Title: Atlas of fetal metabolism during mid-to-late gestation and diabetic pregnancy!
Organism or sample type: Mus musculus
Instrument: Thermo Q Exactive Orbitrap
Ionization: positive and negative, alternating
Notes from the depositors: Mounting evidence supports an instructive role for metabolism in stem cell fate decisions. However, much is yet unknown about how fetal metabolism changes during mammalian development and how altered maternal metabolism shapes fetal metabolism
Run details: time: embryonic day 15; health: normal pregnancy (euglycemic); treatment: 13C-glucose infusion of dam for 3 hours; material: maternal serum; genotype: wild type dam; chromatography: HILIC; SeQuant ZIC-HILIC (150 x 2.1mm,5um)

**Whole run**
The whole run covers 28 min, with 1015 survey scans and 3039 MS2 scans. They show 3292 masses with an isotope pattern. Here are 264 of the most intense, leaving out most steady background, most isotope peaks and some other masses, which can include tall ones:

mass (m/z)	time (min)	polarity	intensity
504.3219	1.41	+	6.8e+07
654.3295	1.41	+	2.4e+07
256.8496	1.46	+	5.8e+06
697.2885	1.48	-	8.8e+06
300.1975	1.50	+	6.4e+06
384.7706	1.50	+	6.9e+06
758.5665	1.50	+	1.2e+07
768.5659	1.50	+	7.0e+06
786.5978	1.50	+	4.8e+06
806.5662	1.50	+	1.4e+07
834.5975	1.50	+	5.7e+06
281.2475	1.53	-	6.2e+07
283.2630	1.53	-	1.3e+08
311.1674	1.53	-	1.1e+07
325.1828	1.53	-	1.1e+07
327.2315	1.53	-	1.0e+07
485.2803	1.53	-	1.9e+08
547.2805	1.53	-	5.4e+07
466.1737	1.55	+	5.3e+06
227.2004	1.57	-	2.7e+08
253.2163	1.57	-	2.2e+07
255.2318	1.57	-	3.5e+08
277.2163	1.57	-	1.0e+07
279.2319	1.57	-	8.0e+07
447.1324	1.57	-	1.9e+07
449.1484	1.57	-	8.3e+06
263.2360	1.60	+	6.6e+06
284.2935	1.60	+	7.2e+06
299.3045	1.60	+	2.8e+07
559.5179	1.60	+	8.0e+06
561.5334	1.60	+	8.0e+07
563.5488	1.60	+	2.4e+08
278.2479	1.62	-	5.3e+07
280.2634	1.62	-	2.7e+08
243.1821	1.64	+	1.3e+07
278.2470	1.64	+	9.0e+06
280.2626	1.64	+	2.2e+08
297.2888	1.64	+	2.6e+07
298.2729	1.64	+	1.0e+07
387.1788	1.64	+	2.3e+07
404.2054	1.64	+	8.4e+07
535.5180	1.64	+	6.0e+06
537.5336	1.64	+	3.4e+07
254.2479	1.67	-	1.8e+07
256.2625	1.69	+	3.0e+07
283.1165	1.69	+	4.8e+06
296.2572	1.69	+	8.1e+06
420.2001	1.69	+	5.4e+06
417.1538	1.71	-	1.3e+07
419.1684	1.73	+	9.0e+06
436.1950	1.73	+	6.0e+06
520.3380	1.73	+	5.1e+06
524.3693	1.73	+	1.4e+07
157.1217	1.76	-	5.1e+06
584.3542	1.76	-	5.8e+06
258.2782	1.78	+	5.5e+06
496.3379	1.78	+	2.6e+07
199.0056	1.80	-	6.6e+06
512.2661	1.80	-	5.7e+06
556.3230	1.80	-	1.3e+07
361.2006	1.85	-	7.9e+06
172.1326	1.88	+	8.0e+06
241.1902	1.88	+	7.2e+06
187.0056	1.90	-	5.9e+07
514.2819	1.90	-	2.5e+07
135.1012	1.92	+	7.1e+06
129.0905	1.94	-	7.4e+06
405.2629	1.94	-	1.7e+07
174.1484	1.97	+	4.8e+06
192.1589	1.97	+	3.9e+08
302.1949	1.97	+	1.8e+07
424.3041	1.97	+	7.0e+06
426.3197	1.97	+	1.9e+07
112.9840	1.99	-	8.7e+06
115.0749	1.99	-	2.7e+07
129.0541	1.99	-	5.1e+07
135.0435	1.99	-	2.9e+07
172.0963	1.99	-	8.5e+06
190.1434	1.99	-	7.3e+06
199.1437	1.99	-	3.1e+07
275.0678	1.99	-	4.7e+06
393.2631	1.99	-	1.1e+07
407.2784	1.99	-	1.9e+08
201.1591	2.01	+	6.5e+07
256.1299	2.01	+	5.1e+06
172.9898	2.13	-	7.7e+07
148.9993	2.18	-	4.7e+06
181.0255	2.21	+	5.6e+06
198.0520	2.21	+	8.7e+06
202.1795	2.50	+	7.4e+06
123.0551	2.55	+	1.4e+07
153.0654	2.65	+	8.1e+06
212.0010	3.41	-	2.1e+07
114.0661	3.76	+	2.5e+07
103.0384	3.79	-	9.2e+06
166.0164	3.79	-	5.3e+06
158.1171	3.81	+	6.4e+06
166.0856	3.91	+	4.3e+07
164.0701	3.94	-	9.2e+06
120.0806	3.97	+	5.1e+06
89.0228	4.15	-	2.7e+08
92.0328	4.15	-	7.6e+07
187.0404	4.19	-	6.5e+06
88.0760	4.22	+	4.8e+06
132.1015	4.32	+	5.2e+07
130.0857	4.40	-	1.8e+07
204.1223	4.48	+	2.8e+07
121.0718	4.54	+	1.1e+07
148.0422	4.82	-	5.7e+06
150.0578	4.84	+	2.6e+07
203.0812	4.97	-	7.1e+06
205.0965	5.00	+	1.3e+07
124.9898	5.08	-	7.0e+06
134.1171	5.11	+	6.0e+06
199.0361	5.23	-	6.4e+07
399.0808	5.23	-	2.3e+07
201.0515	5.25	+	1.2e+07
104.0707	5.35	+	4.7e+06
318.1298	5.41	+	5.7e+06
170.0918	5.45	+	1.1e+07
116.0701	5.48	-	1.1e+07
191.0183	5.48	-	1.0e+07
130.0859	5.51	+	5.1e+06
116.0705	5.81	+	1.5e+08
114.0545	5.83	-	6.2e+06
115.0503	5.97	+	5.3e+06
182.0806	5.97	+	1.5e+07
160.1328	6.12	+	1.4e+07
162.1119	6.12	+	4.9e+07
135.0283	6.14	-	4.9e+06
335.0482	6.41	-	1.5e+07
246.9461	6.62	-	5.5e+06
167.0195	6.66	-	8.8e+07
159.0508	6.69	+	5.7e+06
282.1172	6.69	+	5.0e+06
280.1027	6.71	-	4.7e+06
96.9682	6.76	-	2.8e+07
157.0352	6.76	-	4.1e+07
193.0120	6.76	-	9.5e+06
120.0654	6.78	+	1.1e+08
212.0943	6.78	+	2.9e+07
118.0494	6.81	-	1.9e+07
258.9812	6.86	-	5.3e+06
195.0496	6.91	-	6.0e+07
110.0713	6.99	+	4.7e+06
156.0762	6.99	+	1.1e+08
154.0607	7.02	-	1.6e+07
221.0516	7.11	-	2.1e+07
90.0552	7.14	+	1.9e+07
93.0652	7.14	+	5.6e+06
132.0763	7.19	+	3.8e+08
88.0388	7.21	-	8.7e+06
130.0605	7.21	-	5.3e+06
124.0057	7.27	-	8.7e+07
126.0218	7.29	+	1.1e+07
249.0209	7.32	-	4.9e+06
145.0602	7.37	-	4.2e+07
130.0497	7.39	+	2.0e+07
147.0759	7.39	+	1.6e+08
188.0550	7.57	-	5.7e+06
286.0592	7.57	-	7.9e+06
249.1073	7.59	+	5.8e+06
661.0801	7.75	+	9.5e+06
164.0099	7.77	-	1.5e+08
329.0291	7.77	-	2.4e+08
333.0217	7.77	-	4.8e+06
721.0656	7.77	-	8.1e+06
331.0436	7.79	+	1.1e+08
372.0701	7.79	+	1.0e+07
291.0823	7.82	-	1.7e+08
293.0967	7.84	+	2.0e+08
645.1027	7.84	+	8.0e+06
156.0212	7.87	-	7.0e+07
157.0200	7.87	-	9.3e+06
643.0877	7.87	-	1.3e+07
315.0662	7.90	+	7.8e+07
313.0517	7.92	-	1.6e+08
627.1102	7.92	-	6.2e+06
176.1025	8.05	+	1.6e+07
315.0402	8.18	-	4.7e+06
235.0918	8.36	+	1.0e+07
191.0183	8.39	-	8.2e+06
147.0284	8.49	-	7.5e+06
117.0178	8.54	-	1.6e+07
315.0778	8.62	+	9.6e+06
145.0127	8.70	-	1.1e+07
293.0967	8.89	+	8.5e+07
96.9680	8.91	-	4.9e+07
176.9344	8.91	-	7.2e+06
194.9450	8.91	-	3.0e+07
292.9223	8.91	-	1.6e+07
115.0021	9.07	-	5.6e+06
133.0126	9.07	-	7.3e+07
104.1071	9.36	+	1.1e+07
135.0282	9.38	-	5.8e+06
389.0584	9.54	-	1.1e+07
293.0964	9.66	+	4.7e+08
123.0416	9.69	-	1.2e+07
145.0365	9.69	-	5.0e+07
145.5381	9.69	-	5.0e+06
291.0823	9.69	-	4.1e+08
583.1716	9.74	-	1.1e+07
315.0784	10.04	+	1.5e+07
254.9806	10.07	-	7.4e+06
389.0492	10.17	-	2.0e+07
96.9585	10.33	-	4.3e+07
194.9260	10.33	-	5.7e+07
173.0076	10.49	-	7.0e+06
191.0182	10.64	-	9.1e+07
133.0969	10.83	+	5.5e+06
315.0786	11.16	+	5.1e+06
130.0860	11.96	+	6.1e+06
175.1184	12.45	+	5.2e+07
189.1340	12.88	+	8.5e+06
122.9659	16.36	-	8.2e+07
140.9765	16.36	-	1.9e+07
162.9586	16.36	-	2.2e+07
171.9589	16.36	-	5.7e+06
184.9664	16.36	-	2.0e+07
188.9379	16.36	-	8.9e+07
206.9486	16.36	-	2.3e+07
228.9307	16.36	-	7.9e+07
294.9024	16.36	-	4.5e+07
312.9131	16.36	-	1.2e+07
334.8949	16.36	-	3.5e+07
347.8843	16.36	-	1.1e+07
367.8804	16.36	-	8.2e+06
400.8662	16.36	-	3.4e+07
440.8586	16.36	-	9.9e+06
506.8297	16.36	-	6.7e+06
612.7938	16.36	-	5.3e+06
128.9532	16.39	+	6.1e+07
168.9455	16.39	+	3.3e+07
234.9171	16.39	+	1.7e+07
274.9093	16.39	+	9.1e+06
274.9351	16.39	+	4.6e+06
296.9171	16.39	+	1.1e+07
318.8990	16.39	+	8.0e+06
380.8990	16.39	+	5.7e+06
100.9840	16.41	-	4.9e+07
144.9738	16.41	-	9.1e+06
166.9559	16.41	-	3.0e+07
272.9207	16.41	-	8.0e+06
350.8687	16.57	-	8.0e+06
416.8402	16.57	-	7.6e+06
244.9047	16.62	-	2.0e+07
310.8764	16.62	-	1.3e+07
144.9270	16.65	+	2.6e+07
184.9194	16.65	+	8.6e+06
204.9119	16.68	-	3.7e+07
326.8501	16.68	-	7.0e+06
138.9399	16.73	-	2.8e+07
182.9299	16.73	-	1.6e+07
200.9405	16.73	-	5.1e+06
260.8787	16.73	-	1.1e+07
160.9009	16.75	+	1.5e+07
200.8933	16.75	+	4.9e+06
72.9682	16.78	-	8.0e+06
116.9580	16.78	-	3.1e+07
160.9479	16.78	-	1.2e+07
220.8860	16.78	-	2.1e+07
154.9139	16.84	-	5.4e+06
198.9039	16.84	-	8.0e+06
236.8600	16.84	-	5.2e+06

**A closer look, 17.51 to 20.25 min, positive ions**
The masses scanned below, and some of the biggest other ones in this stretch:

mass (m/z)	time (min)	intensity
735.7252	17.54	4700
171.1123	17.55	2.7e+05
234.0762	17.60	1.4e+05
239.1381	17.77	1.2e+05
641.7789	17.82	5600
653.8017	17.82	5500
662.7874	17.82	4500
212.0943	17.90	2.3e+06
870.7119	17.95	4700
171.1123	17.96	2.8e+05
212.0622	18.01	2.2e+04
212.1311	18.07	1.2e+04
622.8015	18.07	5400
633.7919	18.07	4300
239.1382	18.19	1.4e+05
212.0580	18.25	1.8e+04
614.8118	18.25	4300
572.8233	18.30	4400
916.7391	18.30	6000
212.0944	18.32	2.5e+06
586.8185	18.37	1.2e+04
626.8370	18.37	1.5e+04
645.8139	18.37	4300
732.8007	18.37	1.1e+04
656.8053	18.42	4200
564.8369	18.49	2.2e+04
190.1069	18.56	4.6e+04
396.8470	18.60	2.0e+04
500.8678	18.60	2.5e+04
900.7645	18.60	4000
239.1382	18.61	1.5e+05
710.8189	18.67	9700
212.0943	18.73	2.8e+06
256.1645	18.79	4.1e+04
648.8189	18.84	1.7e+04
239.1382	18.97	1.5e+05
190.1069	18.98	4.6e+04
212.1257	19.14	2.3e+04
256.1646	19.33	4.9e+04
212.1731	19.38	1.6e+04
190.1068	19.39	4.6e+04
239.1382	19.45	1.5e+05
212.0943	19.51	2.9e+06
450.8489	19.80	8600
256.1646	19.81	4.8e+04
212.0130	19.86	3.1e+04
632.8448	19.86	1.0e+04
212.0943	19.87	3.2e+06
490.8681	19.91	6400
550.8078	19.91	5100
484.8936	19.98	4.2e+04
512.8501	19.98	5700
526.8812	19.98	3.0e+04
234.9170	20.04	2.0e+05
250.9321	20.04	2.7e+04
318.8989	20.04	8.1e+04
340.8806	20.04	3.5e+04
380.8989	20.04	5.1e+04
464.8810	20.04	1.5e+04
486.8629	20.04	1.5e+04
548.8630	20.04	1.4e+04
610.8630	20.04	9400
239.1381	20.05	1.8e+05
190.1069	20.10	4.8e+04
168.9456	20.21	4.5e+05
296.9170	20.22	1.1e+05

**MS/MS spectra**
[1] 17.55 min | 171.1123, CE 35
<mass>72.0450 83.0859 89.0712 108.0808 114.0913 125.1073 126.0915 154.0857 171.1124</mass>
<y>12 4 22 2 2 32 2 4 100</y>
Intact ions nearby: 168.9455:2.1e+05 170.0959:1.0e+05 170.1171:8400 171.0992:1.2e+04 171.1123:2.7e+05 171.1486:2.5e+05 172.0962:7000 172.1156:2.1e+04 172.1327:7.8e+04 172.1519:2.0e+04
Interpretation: Ion formula C8H15N2O2+; adduct and structure open.
Chance of each structure for C8H14N2O2 [M+H]+:
1,5-diazecane-2,6-dione, O=C1CCCCNC(=O)CCN1, p=10%
none of these, p=90%

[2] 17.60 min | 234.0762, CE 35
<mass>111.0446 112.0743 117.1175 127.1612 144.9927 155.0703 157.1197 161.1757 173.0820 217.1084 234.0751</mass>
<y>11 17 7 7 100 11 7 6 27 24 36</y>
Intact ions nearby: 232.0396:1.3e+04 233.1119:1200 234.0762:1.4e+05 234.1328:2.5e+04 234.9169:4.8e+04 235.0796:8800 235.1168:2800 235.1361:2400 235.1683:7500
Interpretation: Ion formula C7H17NNaO4S+; adduct and structure open. Another ion of the same compound would help confirm this.

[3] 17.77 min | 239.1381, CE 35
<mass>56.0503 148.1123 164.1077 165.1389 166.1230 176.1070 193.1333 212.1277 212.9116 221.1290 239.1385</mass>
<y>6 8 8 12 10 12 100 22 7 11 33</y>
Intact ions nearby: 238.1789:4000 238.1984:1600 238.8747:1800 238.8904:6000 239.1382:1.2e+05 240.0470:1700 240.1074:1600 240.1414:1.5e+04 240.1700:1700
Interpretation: Ion formula C12H19N2O3+; adduct and structure open.
Chance of each structure for C12H18N2O3 [M+H]+:
O=C(O)C1C2CNCC(C2)C2CCCC(=O)N21, p=4%
2-amino-6-(2-formyl-5-methylpyrrol-1-yl)hexanoic acid, Cc1ccc(C=O)n1CCCCC(N)C(=O)O (in silico), p=4%
O=C(O)C1CC2(CN1)CC1(CCCC1)NC2=O, p=3%
none of these, p=89%

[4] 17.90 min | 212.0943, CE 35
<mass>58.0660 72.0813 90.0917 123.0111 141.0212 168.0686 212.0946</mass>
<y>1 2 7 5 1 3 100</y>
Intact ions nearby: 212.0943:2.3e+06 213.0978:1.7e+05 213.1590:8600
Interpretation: Ion formula C7H18NO4S+; adduct and structure open.

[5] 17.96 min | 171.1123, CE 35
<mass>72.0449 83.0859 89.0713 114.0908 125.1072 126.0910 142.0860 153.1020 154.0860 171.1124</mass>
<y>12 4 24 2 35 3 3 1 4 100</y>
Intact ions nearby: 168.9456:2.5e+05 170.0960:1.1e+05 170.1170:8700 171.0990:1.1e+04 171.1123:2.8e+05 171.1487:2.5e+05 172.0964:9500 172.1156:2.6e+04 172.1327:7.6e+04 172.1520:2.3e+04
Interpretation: Ion formula C8H15N2O2+; adduct and structure open.
Chance of each structure for C8H14N2O2 [M+H]+:
1,5-diazecane-2,6-dione, O=C1CCCCNC(=O)CCN1, p=10%
none of these, p=90%

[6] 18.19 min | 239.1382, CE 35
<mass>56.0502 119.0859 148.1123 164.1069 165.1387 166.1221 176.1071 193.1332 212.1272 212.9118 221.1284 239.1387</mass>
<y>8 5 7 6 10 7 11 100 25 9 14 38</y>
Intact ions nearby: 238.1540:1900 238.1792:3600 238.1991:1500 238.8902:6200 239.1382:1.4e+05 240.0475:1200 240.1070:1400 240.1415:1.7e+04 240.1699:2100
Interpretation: Ion formula C12H19N2O3+; adduct and structure open.
Chance of each structure for C12H18N2O3 [M+H]+:
O=C(O)C1C2CNCC(C2)C2CCCC(=O)N21, p=4%
2-amino-6-(2-formyl-5-methylpyrrol-1-yl)hexanoic acid, Cc1ccc(C=O)n1CCCCC(N)C(=O)O (in silico), p=4%
O=C(O)C1CC2(CN1)CC1(CCCC1)NC2=O, p=3%
none of these, p=89%

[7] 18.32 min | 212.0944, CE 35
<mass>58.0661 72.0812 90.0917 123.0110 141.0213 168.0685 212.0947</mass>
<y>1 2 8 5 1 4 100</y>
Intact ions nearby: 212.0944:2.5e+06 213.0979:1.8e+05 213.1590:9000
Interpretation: Ion formula C7H18NO4S+; adduct and structure open. Class: Organic sulfonic acids and derivatives.

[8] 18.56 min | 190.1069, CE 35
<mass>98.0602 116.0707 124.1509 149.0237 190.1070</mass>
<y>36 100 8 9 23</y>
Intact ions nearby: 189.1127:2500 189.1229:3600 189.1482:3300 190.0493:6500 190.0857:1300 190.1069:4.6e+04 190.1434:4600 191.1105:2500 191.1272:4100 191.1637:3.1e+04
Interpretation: Ion formula C8H16NO4+; adduct and structure open. Class: Carboxylic acids and derivatives.

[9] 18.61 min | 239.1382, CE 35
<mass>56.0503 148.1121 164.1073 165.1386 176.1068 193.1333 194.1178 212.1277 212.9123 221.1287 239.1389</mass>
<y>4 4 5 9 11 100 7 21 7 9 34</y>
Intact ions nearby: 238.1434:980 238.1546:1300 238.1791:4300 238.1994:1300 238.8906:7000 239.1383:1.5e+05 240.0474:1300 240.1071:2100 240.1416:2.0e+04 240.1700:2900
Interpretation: Ion formula C12H19N2O3+; adduct and structure open.
Chance of each structure for C12H18N2O3 [M+H]+:
O=C(O)C1C2CNCC(C2)C2CCCC(=O)N21, p=4%
2-amino-6-(2-formyl-5-methylpyrrol-1-yl)hexanoic acid, Cc1ccc(C=O)n1CCCCC(N)C(=O)O (in silico), p=4%
O=C(O)C1CC2(CN1)CC1(CCCC1)NC2=O, p=3%
none of these, p=89%

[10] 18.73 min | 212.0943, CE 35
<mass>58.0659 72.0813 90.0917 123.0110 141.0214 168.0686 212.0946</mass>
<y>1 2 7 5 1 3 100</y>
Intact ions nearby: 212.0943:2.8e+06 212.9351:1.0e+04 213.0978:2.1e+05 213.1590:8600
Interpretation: Ion formula C7H18NO4S+; adduct and structure open. Class: Organic sulfonic acids and derivatives.

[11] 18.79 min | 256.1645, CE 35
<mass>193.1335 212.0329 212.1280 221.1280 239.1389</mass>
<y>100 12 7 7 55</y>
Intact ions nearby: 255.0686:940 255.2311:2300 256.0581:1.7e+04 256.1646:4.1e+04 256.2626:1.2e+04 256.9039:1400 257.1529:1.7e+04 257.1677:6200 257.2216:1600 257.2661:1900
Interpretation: C12H22N3O3+; most likely C12H18N2O3 as [M+NH4]+. No structure assigned.

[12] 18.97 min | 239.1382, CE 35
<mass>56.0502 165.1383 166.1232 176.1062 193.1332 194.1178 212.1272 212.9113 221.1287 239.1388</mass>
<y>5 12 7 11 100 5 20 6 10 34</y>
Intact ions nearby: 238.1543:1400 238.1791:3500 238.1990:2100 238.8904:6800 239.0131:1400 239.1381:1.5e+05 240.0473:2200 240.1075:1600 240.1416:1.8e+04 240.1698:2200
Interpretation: Ion formula C12H19N2O3+; adduct and structure open.
Chance of each structure for C12H18N2O3 [M+H]+:
O=C(O)C1C2CNCC(C2)C2CCCC(=O)N21, p=4%
2-amino-6-(2-formyl-5-methylpyrrol-1-yl)hexanoic acid, Cc1ccc(C=O)n1CCCCC(N)C(=O)O (in silico), p=4%
O=C(O)C1CC2(CN1)CC1(CCCC1)NC2=O, p=3%
none of these, p=89%

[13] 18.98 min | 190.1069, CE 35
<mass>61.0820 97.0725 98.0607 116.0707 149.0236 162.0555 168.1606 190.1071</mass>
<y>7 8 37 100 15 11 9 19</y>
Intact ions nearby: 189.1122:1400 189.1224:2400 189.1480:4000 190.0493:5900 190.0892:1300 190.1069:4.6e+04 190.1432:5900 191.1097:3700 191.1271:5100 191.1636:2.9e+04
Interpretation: Ion formula C8H16NO4+; adduct and structure open.

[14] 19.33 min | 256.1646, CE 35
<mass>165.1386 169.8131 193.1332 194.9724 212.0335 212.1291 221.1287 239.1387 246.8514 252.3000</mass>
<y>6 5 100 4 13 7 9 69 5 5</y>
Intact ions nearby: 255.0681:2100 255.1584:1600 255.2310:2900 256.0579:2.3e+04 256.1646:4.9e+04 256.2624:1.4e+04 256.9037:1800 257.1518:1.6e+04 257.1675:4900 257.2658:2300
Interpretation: C12H22N3O3+; most likely C12H18N2O3 as [M+NH4]+. No structure assigned.

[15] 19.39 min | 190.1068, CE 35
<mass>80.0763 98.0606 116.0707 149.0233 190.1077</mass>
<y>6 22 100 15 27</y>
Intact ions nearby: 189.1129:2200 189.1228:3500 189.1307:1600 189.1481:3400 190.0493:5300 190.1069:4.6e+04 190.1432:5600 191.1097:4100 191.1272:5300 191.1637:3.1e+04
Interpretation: Ion formula C8H16NO4+; adduct and structure open.

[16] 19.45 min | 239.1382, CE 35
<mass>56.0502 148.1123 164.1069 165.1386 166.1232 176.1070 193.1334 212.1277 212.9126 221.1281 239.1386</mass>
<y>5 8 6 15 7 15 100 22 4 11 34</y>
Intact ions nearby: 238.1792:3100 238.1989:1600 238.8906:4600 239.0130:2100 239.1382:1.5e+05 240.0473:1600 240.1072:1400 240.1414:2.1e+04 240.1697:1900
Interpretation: Ion formula C12H19N2O3+; adduct and structure open.
Chance of each structure for C12H18N2O3 [M+H]+:
O=C(O)C1C2CNCC(C2)C2CCCC(=O)N21, p=4%
2-amino-6-(2-formyl-5-methylpyrrol-1-yl)hexanoic acid, Cc1ccc(C=O)n1CCCCC(N)C(=O)O (in silico), p=4%
O=C(O)C1CC2(CN1)CC1(CCCC1)NC2=O, p=3%
none of these, p=89%

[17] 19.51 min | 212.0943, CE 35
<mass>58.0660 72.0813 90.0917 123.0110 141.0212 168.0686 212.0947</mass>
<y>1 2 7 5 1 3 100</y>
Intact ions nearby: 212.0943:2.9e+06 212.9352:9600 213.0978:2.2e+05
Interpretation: Ion formula C7H18NO4S+; adduct and structure open. Class: Organic sulfonic acids and derivatives.

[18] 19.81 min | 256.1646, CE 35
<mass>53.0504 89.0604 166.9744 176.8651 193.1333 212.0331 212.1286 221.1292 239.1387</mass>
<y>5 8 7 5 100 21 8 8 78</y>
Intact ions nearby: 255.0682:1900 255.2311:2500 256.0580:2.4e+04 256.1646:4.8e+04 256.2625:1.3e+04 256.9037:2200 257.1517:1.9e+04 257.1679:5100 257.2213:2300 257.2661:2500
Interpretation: C12H22N3O3+; most likely C12H18N2O3 as [M+NH4]+. No structure assigned.

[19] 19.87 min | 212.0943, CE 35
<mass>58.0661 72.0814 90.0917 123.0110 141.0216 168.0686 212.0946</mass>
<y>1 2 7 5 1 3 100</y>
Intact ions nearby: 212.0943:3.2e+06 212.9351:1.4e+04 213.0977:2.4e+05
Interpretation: Ion formula C7H18NO4S+; adduct and structure open. Class: Organic sulfonic acids and derivatives.

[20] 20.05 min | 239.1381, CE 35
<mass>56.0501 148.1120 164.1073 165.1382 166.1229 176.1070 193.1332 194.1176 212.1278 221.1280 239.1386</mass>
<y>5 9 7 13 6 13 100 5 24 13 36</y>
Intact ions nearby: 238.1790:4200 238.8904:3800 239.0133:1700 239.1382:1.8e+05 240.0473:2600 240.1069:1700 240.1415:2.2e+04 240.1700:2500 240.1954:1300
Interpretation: Ion formula C12H19N2O3+; adduct and structure open.
Chance of each structure for C12H18N2O3 [M+H]+:
O=C(O)C1C2CNCC(C2)C2CCCC(=O)N21, p=4%
2-amino-6-(2-formyl-5-methylpyrrol-1-yl)hexanoic acid, Cc1ccc(C=O)n1CCCCC(N)C(=O)O (in silico), p=4%
O=C(O)C1CC2(CN1)CC1(CCCC1)NC2=O, p=3%
none of these, p=89%

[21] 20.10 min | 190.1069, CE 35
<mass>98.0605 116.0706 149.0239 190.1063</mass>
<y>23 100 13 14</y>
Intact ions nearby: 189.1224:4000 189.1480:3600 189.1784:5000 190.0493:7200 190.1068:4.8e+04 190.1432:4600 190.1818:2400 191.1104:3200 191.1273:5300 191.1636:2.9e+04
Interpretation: Ion formula C8H16NO4+; adduct and structure open.

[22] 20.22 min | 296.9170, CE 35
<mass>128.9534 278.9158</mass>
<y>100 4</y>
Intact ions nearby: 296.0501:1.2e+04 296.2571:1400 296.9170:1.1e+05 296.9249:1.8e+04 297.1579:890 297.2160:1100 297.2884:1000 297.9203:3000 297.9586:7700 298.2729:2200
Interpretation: Likely inorganic or metal-containing ion.

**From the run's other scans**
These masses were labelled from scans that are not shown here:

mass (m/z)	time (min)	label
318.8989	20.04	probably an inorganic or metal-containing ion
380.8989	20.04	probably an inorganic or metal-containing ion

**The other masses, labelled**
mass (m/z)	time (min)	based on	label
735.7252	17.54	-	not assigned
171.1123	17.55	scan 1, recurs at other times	C8H15N2O2+ (perhaps background, or a peak's tail)
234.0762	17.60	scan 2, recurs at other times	probably C7H17NNaO4S+ (perhaps background, or a peak's tail)
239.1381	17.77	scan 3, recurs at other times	C12H19N2O3+ (perhaps background, or a peak's tail)
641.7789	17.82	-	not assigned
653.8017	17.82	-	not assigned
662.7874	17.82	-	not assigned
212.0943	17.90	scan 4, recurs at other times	C7H18NO4S+ (perhaps background, or a peak's tail)
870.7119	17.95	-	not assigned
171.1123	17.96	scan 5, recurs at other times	C8H15N2O2+ (perhaps background, or a peak's tail)
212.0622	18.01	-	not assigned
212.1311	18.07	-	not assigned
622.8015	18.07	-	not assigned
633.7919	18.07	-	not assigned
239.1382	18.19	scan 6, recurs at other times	C12H19N2O3+ (perhaps background, or a peak's tail)
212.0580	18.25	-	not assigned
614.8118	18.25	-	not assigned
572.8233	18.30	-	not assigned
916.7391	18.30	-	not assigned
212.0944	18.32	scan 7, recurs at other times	C7H18NO4S+ (perhaps background, or a peak's tail)
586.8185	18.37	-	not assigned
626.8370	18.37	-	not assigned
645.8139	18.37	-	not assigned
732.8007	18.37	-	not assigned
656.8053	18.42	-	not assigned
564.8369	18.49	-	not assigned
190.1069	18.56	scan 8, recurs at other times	C8H16NO4+ (perhaps background, or a peak's tail)
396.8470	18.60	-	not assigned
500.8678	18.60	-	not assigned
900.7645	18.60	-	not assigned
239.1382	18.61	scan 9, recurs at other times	C12H19N2O3+ (perhaps background, or a peak's tail)
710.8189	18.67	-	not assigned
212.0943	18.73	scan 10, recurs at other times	C7H18NO4S+ (perhaps background, or a peak's tail)
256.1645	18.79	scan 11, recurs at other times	probably C12H18N2O3 [M+NH4]+ (perhaps background, or a peak's tail)
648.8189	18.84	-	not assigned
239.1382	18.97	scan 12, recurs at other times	C12H19N2O3+ (perhaps background, or a peak's tail)
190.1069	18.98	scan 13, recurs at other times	C8H16NO4+ (perhaps background, or a peak's tail)
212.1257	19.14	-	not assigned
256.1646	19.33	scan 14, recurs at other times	probably C12H18N2O3 [M+NH4]+ (perhaps background, or a peak's tail)
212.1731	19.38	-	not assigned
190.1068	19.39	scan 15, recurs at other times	C8H16NO4+ (perhaps background, or a peak's tail)
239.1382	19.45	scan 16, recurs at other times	C12H19N2O3+ (perhaps background, or a peak's tail)
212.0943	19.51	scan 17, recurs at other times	C7H18NO4S+ (perhaps background, or a peak's tail)
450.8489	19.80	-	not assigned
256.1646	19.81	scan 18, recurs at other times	probably C12H18N2O3 [M+NH4]+ (perhaps background, or a peak's tail)
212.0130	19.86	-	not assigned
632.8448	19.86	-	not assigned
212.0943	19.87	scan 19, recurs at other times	C7H18NO4S+ (perhaps background, or a peak's tail)
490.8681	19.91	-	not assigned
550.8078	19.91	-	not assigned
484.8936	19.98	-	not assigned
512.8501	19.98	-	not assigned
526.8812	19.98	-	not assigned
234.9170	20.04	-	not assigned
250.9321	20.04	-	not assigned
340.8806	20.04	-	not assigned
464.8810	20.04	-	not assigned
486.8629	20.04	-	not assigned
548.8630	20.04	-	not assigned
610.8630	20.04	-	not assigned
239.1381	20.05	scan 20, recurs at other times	C12H19N2O3+ (perhaps background, or a peak's tail)
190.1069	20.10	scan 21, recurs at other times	C8H16NO4+ (perhaps background, or a peak's tail)
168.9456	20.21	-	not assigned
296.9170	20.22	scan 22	probably an inorganic or metal-containing ion